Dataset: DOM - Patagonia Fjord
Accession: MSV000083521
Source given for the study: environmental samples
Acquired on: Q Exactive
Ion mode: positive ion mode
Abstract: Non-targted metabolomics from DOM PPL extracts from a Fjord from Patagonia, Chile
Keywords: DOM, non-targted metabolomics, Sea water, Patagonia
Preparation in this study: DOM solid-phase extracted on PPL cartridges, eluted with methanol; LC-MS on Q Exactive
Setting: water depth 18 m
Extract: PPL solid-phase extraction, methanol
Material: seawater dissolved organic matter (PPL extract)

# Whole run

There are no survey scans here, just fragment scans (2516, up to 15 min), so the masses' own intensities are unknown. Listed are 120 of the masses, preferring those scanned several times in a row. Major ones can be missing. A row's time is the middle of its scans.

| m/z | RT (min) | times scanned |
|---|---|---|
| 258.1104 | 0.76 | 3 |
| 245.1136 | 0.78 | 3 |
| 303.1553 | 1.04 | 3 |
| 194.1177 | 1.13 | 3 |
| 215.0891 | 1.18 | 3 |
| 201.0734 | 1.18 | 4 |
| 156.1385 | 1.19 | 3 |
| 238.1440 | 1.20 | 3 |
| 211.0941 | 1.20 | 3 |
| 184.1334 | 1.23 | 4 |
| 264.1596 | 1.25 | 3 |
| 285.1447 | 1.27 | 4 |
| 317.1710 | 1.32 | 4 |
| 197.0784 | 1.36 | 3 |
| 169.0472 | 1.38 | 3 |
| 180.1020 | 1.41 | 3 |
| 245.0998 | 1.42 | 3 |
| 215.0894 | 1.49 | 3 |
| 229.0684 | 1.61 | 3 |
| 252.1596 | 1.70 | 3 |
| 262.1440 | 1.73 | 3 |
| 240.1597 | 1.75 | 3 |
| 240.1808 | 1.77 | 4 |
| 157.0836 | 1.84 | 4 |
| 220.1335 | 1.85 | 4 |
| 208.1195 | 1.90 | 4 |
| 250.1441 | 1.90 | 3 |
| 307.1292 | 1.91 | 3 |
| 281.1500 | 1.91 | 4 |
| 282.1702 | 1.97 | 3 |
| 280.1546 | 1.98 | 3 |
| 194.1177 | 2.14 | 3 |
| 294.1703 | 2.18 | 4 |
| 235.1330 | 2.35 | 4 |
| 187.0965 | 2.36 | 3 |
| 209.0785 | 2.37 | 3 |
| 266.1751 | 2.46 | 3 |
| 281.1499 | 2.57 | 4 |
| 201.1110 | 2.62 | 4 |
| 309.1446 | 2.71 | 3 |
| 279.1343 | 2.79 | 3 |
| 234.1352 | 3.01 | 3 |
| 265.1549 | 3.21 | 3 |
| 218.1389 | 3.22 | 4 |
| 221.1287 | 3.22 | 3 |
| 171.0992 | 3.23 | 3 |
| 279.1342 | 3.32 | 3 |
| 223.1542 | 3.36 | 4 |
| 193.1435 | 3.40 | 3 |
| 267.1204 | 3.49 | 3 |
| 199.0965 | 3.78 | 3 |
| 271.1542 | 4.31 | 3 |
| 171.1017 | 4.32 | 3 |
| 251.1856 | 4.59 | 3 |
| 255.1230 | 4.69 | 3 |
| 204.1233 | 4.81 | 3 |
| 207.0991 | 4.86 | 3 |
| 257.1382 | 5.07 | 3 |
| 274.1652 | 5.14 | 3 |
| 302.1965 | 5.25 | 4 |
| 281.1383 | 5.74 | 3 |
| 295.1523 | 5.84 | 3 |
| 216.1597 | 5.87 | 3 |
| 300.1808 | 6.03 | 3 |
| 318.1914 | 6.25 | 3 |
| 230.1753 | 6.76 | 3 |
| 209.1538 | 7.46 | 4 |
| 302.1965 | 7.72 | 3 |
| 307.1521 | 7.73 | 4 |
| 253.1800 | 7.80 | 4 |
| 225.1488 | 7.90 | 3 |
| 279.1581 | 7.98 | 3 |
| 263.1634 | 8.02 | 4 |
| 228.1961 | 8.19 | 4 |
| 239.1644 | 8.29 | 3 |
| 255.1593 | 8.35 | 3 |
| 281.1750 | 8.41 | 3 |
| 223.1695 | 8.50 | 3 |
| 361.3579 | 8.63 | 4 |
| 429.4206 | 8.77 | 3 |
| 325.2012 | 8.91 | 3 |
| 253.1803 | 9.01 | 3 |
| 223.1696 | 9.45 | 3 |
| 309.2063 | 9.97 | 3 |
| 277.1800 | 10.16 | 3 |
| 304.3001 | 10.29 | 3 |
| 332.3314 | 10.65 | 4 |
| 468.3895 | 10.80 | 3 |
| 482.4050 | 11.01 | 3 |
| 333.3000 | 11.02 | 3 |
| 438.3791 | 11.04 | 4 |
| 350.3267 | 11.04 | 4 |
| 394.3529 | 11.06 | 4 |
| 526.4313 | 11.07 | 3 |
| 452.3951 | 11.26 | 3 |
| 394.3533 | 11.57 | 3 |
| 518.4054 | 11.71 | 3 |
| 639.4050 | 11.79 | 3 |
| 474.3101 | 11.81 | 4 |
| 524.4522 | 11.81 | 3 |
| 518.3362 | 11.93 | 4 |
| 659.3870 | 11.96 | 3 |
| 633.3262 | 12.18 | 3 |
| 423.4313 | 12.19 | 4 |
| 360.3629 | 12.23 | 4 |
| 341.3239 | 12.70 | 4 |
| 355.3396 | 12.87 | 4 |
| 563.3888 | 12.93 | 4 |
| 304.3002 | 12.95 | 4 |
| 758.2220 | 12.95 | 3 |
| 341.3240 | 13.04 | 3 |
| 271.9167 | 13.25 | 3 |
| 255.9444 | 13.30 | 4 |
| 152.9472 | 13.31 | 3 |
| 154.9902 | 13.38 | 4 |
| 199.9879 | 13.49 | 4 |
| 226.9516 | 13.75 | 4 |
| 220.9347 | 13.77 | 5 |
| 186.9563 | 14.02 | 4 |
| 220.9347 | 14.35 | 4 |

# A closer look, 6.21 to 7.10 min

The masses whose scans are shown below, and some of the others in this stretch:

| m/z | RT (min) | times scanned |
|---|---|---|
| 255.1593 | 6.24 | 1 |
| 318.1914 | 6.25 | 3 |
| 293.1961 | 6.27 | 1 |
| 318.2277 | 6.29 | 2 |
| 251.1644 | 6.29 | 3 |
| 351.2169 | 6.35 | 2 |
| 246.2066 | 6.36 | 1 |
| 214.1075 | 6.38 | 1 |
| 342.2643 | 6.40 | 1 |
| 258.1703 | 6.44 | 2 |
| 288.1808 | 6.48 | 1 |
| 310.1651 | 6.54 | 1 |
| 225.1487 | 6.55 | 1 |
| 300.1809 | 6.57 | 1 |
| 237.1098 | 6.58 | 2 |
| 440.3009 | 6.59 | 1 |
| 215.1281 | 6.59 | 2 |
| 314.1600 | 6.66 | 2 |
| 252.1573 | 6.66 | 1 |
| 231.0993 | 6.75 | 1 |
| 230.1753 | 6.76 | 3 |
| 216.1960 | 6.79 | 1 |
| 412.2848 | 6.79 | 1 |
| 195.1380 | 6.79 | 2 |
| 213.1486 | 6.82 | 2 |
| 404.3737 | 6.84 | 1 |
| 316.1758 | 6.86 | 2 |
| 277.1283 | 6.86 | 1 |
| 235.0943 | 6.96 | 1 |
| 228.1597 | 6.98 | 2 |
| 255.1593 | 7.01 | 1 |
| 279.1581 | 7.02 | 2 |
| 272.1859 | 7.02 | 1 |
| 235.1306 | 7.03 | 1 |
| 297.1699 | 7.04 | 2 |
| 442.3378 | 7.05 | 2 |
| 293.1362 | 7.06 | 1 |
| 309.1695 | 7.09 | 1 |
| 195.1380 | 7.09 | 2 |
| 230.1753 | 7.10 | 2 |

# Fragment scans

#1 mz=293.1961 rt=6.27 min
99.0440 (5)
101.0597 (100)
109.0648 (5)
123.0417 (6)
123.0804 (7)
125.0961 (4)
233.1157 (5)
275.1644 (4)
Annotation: Likely formula C14H28O6 ([M+H]+, ion C14H29O6+).
Assigned peaks:
  m/z 99.0440 C5H7O2+
  m/z 101.0597 C5H9O2+
  m/z 109.0648 C7H9O+
  m/z 125.0961 C8H13O+

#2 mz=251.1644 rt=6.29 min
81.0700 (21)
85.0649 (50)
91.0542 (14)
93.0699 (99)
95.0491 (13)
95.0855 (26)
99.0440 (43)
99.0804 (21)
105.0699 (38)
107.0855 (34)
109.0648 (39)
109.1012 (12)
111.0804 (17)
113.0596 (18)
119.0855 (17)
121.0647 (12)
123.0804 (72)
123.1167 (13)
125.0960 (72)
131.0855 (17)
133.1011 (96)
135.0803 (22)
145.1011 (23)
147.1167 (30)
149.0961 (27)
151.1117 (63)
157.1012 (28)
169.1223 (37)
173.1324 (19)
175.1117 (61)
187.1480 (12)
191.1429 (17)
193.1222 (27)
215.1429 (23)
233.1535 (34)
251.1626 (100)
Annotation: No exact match. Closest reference: Dihydroartemisinin, CC1CCC2C(C)C(O)OC3OC4(C)CCC1C32OO4 ([M+H-2H2O]+ 249.1485), shifted by +2.0157 (+H2). Ion formula C15H23O3+. The link is tentative.
Assigned peaks:
  m/z 81.0700 C6H9+
  m/z 85.0649 C5H9O+
  m/z 91.0542 C7H7+
  m/z 93.0699 C7H9+
  m/z 95.0491 C6H7O+
  m/z 95.0855 C7H11+
  m/z 99.0804 C6H11O+
  m/z 105.0699 C8H9+
  m/z 107.0855 C8H11+
  m/z 109.0648 C7H9O+
  m/z 109.1012 C8H13+
  m/z 111.0804 C7H11O+
  m/z 119.0855 C9H11+
  m/z 121.0647 C8H9O+
  m/z 123.1167 C9H15+
  m/z 125.0960 C8H13O+
  m/z 131.0855 C10H11+
  m/z 135.0803 C9H11O+
  m/z 145.1011 C11H13+
  m/z 147.1167 C11H15+
  m/z 149.0961 C10H13O+
  m/z 151.1117 C10H15O+
  m/z 157.1012 C12H13+
  m/z 173.1324 C13H17+ (C2H6O3 lost)
  m/z 175.1117 C12H15O+ (C3H8O2 lost)
  m/z 187.1480 C14H19+ (CH2O2 + H2O lost)
  m/z 191.1429 C13H19O+ (C2H4O2 lost)
  m/z 193.1222 C12H17O2+ (C3H6O lost)
  m/z 215.1429 C15H19O+ (2 H2O lost)
  m/z 233.1535 C15H21O2+ (H2O lost)
  m/z 251.1626 C15H23O3+ precursor

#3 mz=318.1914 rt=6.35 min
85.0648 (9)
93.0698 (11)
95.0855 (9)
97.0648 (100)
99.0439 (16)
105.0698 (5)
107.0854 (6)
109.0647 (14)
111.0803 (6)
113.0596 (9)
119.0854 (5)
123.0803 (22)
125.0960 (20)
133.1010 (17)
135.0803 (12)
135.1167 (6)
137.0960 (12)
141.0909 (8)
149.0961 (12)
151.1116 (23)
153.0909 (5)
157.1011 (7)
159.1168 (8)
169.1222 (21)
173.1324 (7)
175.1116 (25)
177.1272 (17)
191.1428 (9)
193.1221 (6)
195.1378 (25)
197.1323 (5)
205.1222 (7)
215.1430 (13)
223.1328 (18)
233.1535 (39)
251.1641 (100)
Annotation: Tentative composition C15H28NO6+. This scan alone may not settle the call.
Assigned peaks:
  m/z 85.0648 C5H9O+
  m/z 93.0698 C7H9+
  m/z 95.0855 C7H11+
  m/z 97.0648 C6H9O+
  m/z 99.0439 C5H7O2+
  m/z 105.0698 C8H9+
  m/z 107.0854 C8H11+
  m/z 109.0647 C7H9O+
  m/z 111.0803 C7H11O+
  m/z 113.0596 C6H9O2+
  m/z 119.0854 C9H11+
  m/z 125.0960 C8H13O+
  m/z 135.0803 C9H11O+
  m/z 135.1167 C10H15+
  m/z 137.0960 C9H13O+
  m/z 141.0909 C8H13O2+
  m/z 149.0961 C10H13O+
  m/z 151.1116 C10H15O+
  m/z 153.0909 C9H13O2+
  m/z 157.1011 C12H13+
  m/z 159.1168 C12H15+
  m/z 169.1222 C10H17O2+
  m/z 173.1324 C13H17+
  m/z 175.1116 C12H15O+
  m/z 177.1272 C12H17O+
  m/z 191.1428 C13H19O+
  m/z 193.1221 C12H17O2+
  m/z 195.1378 C12H19O2+
  m/z 205.1222 C13H17O2+
  m/z 223.1328 C13H19O3+

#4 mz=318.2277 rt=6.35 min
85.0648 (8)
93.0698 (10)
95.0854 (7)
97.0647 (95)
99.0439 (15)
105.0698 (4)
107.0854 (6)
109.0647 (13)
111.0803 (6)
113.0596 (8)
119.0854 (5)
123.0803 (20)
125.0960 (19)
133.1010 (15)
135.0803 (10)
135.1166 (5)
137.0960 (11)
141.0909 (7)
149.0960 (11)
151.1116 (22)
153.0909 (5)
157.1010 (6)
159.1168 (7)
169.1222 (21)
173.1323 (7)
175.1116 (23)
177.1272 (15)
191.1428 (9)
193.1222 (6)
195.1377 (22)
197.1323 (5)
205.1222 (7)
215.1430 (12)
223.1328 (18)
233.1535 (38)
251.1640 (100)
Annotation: Likely formula C16H28O5 ([M+NH4]+, ion C16H32NO5+).
Assigned peaks:
  m/z 85.0648 C5H9O+
  m/z 93.0698 C7H9+
  m/z 95.0854 C7H11+
  m/z 97.0647 C6H9O+
  m/z 99.0439 C5H7O2+
  m/z 105.0698 C8H9+
  m/z 107.0854 C8H11+
  m/z 109.0647 C7H9O+
  m/z 111.0803 C7H11O+
  m/z 113.0596 C6H9O2+
  m/z 119.0854 C9H11+
  m/z 125.0960 C8H13O+
  m/z 135.0803 C9H11O+
  m/z 135.1166 C10H15+
  m/z 137.0960 C9H13O+
  m/z 141.0909 C8H13O2+
  m/z 149.0960 C10H13O+
  m/z 151.1116 C10H15O+
  m/z 153.0909 C9H13O2+
  m/z 157.1010 C12H13+
  m/z 159.1168 C12H15+
  m/z 169.1222 C10H17O2+
  m/z 173.1323 C13H17+
  m/z 191.1428 C13H19O+
  m/z 205.1222 C13H17O2+
  m/z 215.1430 C15H19O+
  m/z 223.1328 C13H19O3+
  m/z 233.1535 C15H21O2+
  m/z 251.1640 C15H23O3+

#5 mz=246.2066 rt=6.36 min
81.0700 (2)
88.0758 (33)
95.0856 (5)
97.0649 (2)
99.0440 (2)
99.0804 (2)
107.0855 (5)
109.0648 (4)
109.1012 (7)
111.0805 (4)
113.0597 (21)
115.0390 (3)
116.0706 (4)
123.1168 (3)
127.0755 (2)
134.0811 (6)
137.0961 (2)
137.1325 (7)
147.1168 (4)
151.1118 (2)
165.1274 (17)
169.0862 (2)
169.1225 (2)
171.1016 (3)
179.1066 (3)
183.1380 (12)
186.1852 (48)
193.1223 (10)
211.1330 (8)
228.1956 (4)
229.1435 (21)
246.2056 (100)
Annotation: Likely formula C13H27NO3 ([M+H]+, ion C13H28NO3+).
Assigned peaks:
  m/z 81.0700 C6H9+
  m/z 88.0758 C4H10NO+
  m/z 95.0856 C7H11+
  m/z 97.0649 C6H9O+
  m/z 99.0440 C5H7O2+
  m/z 99.0804 C6H11O+
  m/z 107.0855 C8H11+
  m/z 109.0648 C7H9O+
  m/z 109.1012 C8H13+
  m/z 111.0805 C7H11O+
  m/z 113.0597 C6H9O2+
  m/z 115.0390 C5H7O3+
  m/z 116.0706 C5H10NO2+
  m/z 123.1168 C9H15+
  m/z 127.0755 C7H11O2+
  m/z 134.0811 C5H12NO3+
  m/z 137.1325 C10H17+
  m/z 147.1168 C11H15+
  m/z 151.1118 C10H15O+
  m/z 165.1274 C11H17O+
  m/z 169.1225 C10H17O2+
  m/z 183.1380 C11H19O2+
  m/z 186.1852 C11H24NO+ (C2H4O2 lost)
  m/z 228.1956 C13H26NO2+ (H2O lost)
  m/z 246.2056 C13H28NO3+ precursor

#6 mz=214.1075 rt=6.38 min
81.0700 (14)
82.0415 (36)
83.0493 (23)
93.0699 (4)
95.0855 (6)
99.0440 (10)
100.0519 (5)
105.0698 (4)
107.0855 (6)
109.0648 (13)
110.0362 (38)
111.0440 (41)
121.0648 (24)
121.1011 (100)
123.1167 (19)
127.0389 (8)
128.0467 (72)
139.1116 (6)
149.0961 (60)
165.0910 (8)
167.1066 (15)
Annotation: The ion is C10H16NO4+.
Assigned peaks:
  m/z 81.0700 C6H9+
  m/z 83.0493 C5H7O+
  m/z 93.0699 C7H9+
  m/z 95.0855 C7H11+
  m/z 99.0440 C5H7O2+
  m/z 105.0698 C8H9+
  m/z 107.0855 C8H11+
  m/z 109.0648 C7H9O+
  m/z 110.0362 C6H6O2+•
  m/z 111.0440 C6H7O2+
  m/z 121.0648 C8H9O+ (C2H7NO3 lost)
  m/z 123.1167 C9H15+ (CHNO4 lost)
  m/z 127.0389 C6H7O3+ (C4H9NO lost)
  m/z 139.1116 C9H15O+ (CHNO3 lost)

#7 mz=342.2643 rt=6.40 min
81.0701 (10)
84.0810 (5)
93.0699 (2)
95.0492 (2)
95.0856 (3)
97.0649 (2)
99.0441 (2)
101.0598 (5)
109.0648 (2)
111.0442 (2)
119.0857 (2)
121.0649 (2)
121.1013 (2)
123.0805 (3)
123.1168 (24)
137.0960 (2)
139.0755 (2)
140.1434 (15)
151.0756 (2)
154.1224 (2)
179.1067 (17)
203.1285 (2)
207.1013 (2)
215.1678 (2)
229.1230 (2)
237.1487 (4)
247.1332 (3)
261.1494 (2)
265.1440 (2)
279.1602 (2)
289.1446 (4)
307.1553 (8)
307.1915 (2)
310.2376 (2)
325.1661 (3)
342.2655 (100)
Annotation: The ion is C19H36NO4+.
Assigned peaks:
  m/z 81.0701 C6H9+
  m/z 84.0810 C5H10N+
  m/z 93.0699 C7H9+
  m/z 95.0492 C6H7O+
  m/z 95.0856 C7H11+
  m/z 97.0649 C6H9O+
  m/z 99.0441 C5H7O2+
  m/z 101.0598 C5H9O2+
  m/z 109.0648 C7H9O+
  m/z 111.0442 C6H7O2+
  m/z 119.0857 C9H11+
  m/z 121.0649 C8H9O+
  m/z 123.1168 C9H15+
  m/z 137.0960 C9H13O+
  m/z 139.0755 C8H11O2+
  m/z 140.1434 C9H18N+
  m/z 151.0756 C9H11O2+
  m/z 154.1224 C9H16NO+
  m/z 179.1067 C11H15O2+
  m/z 203.1285 C10H19O4+
  m/z 310.2376 C18H32NO3+ (CH4O lost)
  m/z 342.2655 C19H36NO4+ precursor

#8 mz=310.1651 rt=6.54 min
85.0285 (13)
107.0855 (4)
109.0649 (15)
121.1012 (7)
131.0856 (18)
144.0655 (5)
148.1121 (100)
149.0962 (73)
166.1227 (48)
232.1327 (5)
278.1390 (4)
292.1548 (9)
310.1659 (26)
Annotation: The ion is C16H24NO5+.
Assigned peaks:
  m/z 85.0285 C4H5O2+
  m/z 107.0855 C8H11+
  m/z 109.0649 C7H9O+
  m/z 131.0856 C10H11+
  m/z 144.0655 C6H10NO3+
  m/z 148.1121 C10H14N+
  m/z 149.0962 C10H13O+
  m/z 166.1227 C10H16NO+
  m/z 232.1327 C14H18NO2+ (C2H6O3 lost)
  m/z 278.1390 C15H20NO4+ (CH4O lost)
  m/z 292.1548 C16H22NO4+ (H2O lost)
  m/z 310.1659 C16H24NO5+ precursor

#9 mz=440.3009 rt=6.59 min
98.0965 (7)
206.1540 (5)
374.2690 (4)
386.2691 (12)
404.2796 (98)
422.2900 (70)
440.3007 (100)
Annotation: Likely formula C24H41NO6 ([M+H]+, ion C24H42NO6+).
Assigned peaks:
  m/z 98.0965 C6H12N+
  m/z 206.1540 C13H20NO+
  m/z 374.2690 C23H36NO3+
  m/z 386.2691 C24H36NO3+ (3 H2O lost)
  m/z 404.2796 C24H38NO4+ (2 H2O lost)
  m/z 422.2900 C24H40NO5+ (H2O lost)
  m/z 440.3007 C24H42NO6+ precursor

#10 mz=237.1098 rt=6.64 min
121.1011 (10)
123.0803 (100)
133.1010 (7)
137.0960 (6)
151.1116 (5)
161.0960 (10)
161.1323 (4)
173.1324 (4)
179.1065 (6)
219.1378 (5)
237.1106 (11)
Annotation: Likely formula C11H18O4 ([M+Na]+, ion C11H18NaO4+). Another ion of the same compound would help confirm this.
Assigned peaks:
  m/z 137.0960 C9H13O+
  m/z 151.1116 C10H15O+ (CH3NaO3 lost)
  m/z 161.0960 C11H13O+
  m/z 179.1065 C11H15O2+
  m/z 237.1106 C11H18NaO4+ precursor

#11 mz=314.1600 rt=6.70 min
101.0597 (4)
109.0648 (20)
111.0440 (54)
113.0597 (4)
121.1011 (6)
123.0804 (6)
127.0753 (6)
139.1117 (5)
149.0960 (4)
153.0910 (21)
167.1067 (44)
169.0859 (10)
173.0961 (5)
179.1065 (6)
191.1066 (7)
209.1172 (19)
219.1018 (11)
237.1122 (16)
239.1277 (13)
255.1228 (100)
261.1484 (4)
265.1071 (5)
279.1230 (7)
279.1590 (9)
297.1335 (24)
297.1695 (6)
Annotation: Likely formula C15H20O6 ([M+NH4]+, ion C15H24NO6+).
Assigned peaks:
  m/z 101.0597 C5H9O2+
  m/z 109.0648 C7H9O+
  m/z 111.0440 C6H7O2+
  m/z 113.0597 C6H9O2+
  m/z 127.0753 C7H11O2+
  m/z 139.1117 C9H15O+
  m/z 149.0960 C10H13O+
  m/z 153.0910 C9H13O2+
  m/z 167.1067 C10H15O2+
  m/z 169.0859 C9H13O3+
  m/z 173.0961 C12H13O+
  m/z 179.1065 C11H15O2+
  m/z 191.1066 C12H15O2+
  m/z 209.1172 C12H17O3+
  m/z 219.1018 C13H15O3+
  m/z 237.1122 C13H17O4+ (C2H7NO2 lost)
  m/z 239.1277 C13H19O4+ (C2H5NO2 lost)
  m/z 255.1228 C13H19O5+ (C2H5NO lost)
  m/z 265.1071 C14H17O5+
  m/z 279.1230 C15H19O5+ (H2O + NH3 lost)
  m/z 297.1335 C15H21O6+ (NH3 lost)

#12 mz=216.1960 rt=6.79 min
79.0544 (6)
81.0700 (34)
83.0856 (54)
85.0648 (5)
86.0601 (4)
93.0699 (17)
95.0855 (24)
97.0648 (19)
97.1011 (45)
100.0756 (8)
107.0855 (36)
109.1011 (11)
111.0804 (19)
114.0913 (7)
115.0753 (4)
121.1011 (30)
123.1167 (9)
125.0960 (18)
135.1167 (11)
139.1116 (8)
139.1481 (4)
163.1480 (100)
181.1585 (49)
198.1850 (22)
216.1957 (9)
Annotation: The ion is C12H26NO2+.
Assigned peaks:
  m/z 79.0544 C6H7+
  m/z 81.0700 C6H9+
  m/z 83.0856 C6H11+
  m/z 85.0648 C5H9O+
  m/z 86.0601 C4H8NO+
  m/z 93.0699 C7H9+
  m/z 95.0855 C7H11+
  m/z 97.0648 C6H9O+
  m/z 97.1011 C7H13+
  m/z 100.0756 C5H10NO+
  m/z 107.0855 C8H11+
  m/z 109.1011 C8H13+
  m/z 111.0804 C7H11O+
  m/z 114.0913 C6H12NO+
  m/z 115.0753 C6H11O2+
  m/z 123.1167 C9H15+
  m/z 135.1167 C10H15+
  m/z 139.1116 C9H15O+
  m/z 139.1481 C10H19+ (C2H7NO2 lost)
  m/z 163.1480 C12H19+ (2 H2O + NH3 lost)
  m/z 181.1585 C12H21O+ (H2O + NH3 lost)
  m/z 198.1850 C12H24NO+ (H2O lost)
  m/z 216.1957 C12H26NO2+ precursor

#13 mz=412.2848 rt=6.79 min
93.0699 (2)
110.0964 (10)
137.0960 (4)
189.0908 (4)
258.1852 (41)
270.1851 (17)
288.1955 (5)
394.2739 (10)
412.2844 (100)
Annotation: The ion is C26H38NO3+.
Assigned peaks:
  m/z 93.0699 C7H9+
  m/z 110.0964 C7H12N+
  m/z 137.0960 C9H13O+
  m/z 189.0908 C12H13O2+
  m/z 258.1852 C17H24NO+
  m/z 270.1851 C18H24NO+
  m/z 288.1955 C18H26NO2+
  m/z 394.2739 C26H36NO2+ (H2O lost)
  m/z 412.2844 C26H38NO3+ precursor

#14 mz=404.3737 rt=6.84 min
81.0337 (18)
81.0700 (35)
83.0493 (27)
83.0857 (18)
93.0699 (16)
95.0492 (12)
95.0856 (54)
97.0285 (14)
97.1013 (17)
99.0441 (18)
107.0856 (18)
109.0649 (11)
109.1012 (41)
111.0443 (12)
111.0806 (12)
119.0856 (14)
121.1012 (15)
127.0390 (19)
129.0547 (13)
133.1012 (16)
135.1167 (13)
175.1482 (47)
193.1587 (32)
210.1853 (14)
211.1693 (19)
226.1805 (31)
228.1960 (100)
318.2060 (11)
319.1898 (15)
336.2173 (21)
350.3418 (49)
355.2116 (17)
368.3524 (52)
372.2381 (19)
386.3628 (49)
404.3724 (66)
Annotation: Tentative composition C23H50NO4+.
Assigned peaks:
  m/z 81.0337 C5H5O+
  m/z 81.0700 C6H9+
  m/z 83.0493 C5H7O+
  m/z 83.0857 C6H11+
  m/z 93.0699 C7H9+
  m/z 95.0492 C6H7O+
  m/z 95.0856 C7H11+
  m/z 97.0285 C5H5O2+
  m/z 97.1013 C7H13+
  m/z 99.0441 C5H7O2+
  m/z 107.0856 C8H11+
  m/z 109.0649 C7H9O+
  m/z 109.1012 C8H13+
  m/z 111.0443 C6H7O2+
  m/z 111.0806 C7H11O+
  m/z 119.0856 C9H11+
  m/z 129.0547 C6H9O3+
  m/z 135.1167 C10H15+
  m/z 175.1482 C13H19+
  m/z 193.1587 C13H21O+
  m/z 210.1853 C13H24NO+
  m/z 211.1693 C13H23O2+
  m/z 350.3418 C23H44NO+ (3 H2O lost)
  m/z 368.3524 C23H46NO2+ (2 H2O lost)
  m/z 386.3628 C23H48NO3+ (H2O lost)
  m/z 404.3724 C23H50NO4+ precursor

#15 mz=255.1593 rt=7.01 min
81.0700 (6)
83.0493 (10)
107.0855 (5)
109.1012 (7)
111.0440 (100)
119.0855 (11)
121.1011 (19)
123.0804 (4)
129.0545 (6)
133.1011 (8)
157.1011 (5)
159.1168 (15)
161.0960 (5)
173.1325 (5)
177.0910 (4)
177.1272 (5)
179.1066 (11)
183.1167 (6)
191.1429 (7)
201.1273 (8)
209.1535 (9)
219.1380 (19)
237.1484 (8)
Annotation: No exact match. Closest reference: 7-methylidene-10-oxo-4-propan-2-ylundec-5-enoic acid, C=C(C=CC(CCC(=O)O)C(C)C)CCC(C)=O ([M+H]+ 253.1798), shifted by +1.9793 (+O -CH2). So [M+H]+ of C14H22O4. Treat the relationship as a lead only.
Assigned peaks:
  m/z 81.0700 C6H9+
  m/z 83.0493 C5H7O+
  m/z 107.0855 C8H11+
  m/z 109.1012 C8H13+
  m/z 111.0440 C6H7O2+
  m/z 119.0855 C9H11+
  m/z 129.0545 C6H9O3+
  m/z 157.1011 C12H13+
  m/z 159.1168 C12H15+
  m/z 161.0960 C11H13O+
  m/z 173.1325 C13H17+
  m/z 177.0910 C11H13O2+
  m/z 177.1272 C12H17O+ (C2H6O3 lost)
  m/z 179.1066 C11H15O2+ (C3H8O2 lost)
  m/z 191.1429 C13H19O+ (CH2O2 + H2O lost)
  m/z 201.1273 C14H17O+ (3 H2O lost)
  m/z 219.1380 C14H19O2+ (2 H2O lost)
  m/z 237.1484 C14H21O3+ (H2O lost)

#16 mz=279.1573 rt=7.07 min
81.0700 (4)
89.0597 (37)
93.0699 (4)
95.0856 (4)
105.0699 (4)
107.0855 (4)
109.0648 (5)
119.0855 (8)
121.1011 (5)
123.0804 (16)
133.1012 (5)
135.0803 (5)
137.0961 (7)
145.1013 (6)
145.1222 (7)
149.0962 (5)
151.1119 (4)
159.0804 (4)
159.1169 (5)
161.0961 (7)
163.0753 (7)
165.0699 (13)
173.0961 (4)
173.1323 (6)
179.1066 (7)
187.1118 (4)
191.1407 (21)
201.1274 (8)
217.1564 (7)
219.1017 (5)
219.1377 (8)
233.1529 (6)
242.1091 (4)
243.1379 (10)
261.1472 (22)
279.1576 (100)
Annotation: Tentative composition C14H24NaO4+. This scan alone may not settle the call.
Assigned peaks:
  m/z 81.0700 C6H9+
  m/z 93.0699 C7H9+
  m/z 95.0856 C7H11+
  m/z 105.0699 C8H9+
  m/z 107.0855 C8H11+
  m/z 109.0648 C7H9O+
  m/z 119.0855 C9H11+
  m/z 135.0803 C9H11O+
  m/z 137.0961 C9H13O+
  m/z 145.1013 C11H13+
  m/z 145.1222 C8H17O2+
  m/z 149.0962 C10H13O+
  m/z 151.1119 C10H15O+
  m/z 159.0804 C11H11O+
  m/z 159.1169 C12H15+
  m/z 161.0961 C11H13O+
  m/z 173.0961 C12H13O+
  m/z 173.1323 C13H17+
  m/z 179.1066 C11H15O2+
  m/z 187.1118 C13H15O+
  m/z 191.1407 C11H20NaO+ (C3H4O3 lost)
  m/z 201.1274 C14H17O+
  m/z 217.1564 C13H22NaO+ (CH2O3 lost)
  m/z 219.1377 C14H19O2+
  m/z 279.1576 C14H24NaO4+ precursor

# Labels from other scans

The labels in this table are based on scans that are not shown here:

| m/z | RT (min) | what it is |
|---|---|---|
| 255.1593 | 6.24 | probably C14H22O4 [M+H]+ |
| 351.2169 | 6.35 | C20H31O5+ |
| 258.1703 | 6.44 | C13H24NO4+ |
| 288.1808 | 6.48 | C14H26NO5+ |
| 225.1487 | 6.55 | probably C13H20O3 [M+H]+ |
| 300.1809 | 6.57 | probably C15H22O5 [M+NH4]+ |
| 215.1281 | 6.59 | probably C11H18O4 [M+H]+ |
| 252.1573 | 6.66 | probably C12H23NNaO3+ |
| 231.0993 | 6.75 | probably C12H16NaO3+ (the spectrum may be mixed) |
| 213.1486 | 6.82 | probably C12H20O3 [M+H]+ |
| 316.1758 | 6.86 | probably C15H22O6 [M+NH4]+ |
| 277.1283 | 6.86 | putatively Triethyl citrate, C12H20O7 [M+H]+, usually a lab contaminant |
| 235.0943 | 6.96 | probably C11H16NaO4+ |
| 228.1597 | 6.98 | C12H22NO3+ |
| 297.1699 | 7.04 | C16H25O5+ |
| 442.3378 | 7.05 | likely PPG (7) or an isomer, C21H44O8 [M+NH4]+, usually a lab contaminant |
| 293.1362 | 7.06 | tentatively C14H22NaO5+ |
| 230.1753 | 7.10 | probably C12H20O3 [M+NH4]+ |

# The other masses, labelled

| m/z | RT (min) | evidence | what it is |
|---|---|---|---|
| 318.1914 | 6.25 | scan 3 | tentatively C15H28NO6+ |
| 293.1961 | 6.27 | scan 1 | probably C14H28O6 [M+H]+ |
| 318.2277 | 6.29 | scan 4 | probably C16H28O5 [M+NH4]+ |
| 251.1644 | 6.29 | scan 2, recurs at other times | C15H23O3+ (perhaps background, or a peak's tail) |
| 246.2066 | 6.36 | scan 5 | probably C13H27NO3 [M+H]+ |
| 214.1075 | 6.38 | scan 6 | C10H16NO4+ |
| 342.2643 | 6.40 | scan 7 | C19H36NO4+ |
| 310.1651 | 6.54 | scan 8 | C16H24NO5+ |
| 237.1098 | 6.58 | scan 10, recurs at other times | probably C11H18O4 [M+Na]+ (perhaps background, or a peak's tail) |
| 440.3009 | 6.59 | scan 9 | probably C24H41NO6 [M+H]+ |
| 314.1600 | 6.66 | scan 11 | probably C15H20O6 [M+NH4]+ |
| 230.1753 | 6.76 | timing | probably [M+NH4]+ of the molecule that gives 213.1486 (C12H20O3) |
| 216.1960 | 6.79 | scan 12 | C12H26NO2+ |
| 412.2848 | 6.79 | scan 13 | C26H38NO3+ |
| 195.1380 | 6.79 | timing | probably [M+H-H2O]+ of the molecule that gives 213.1486 (C12H20O3) |
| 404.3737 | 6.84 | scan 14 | tentatively C23H50NO4+ |
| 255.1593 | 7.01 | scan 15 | probably C14H22O4 [M+H]+ |
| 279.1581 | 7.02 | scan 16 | tentatively C14H24NaO4+ |
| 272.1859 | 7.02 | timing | probably [M+NH4]+ of the molecule that gives 255.1593 (C14H22O4) |
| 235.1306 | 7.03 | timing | probably [M+Na]+ of the molecule that gives 230.1753 (C12H20O3) |
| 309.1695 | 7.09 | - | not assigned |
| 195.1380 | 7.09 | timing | probably [M+H-H2O]+ of the molecule that gives 230.1753 (C12H20O3) |

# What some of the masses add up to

- At 6.82 min, 3 masses probably come from one molecule, C12H20O3: 213.1486 [M+H]+, 230.1753 [M+NH4]+ and 195.1380 [M+H-H2O]+.
- At 7.01 min, 2 masses probably come from one molecule, C14H22O4: 255.1593 [M+H]+ and 272.1859 [M+NH4]+.
- At 7.10 min, 3 masses probably come from one molecule, C12H20O3: 230.1753 [M+NH4]+, 235.1306 [M+Na]+ and 195.1380 [M+H-H2O]+.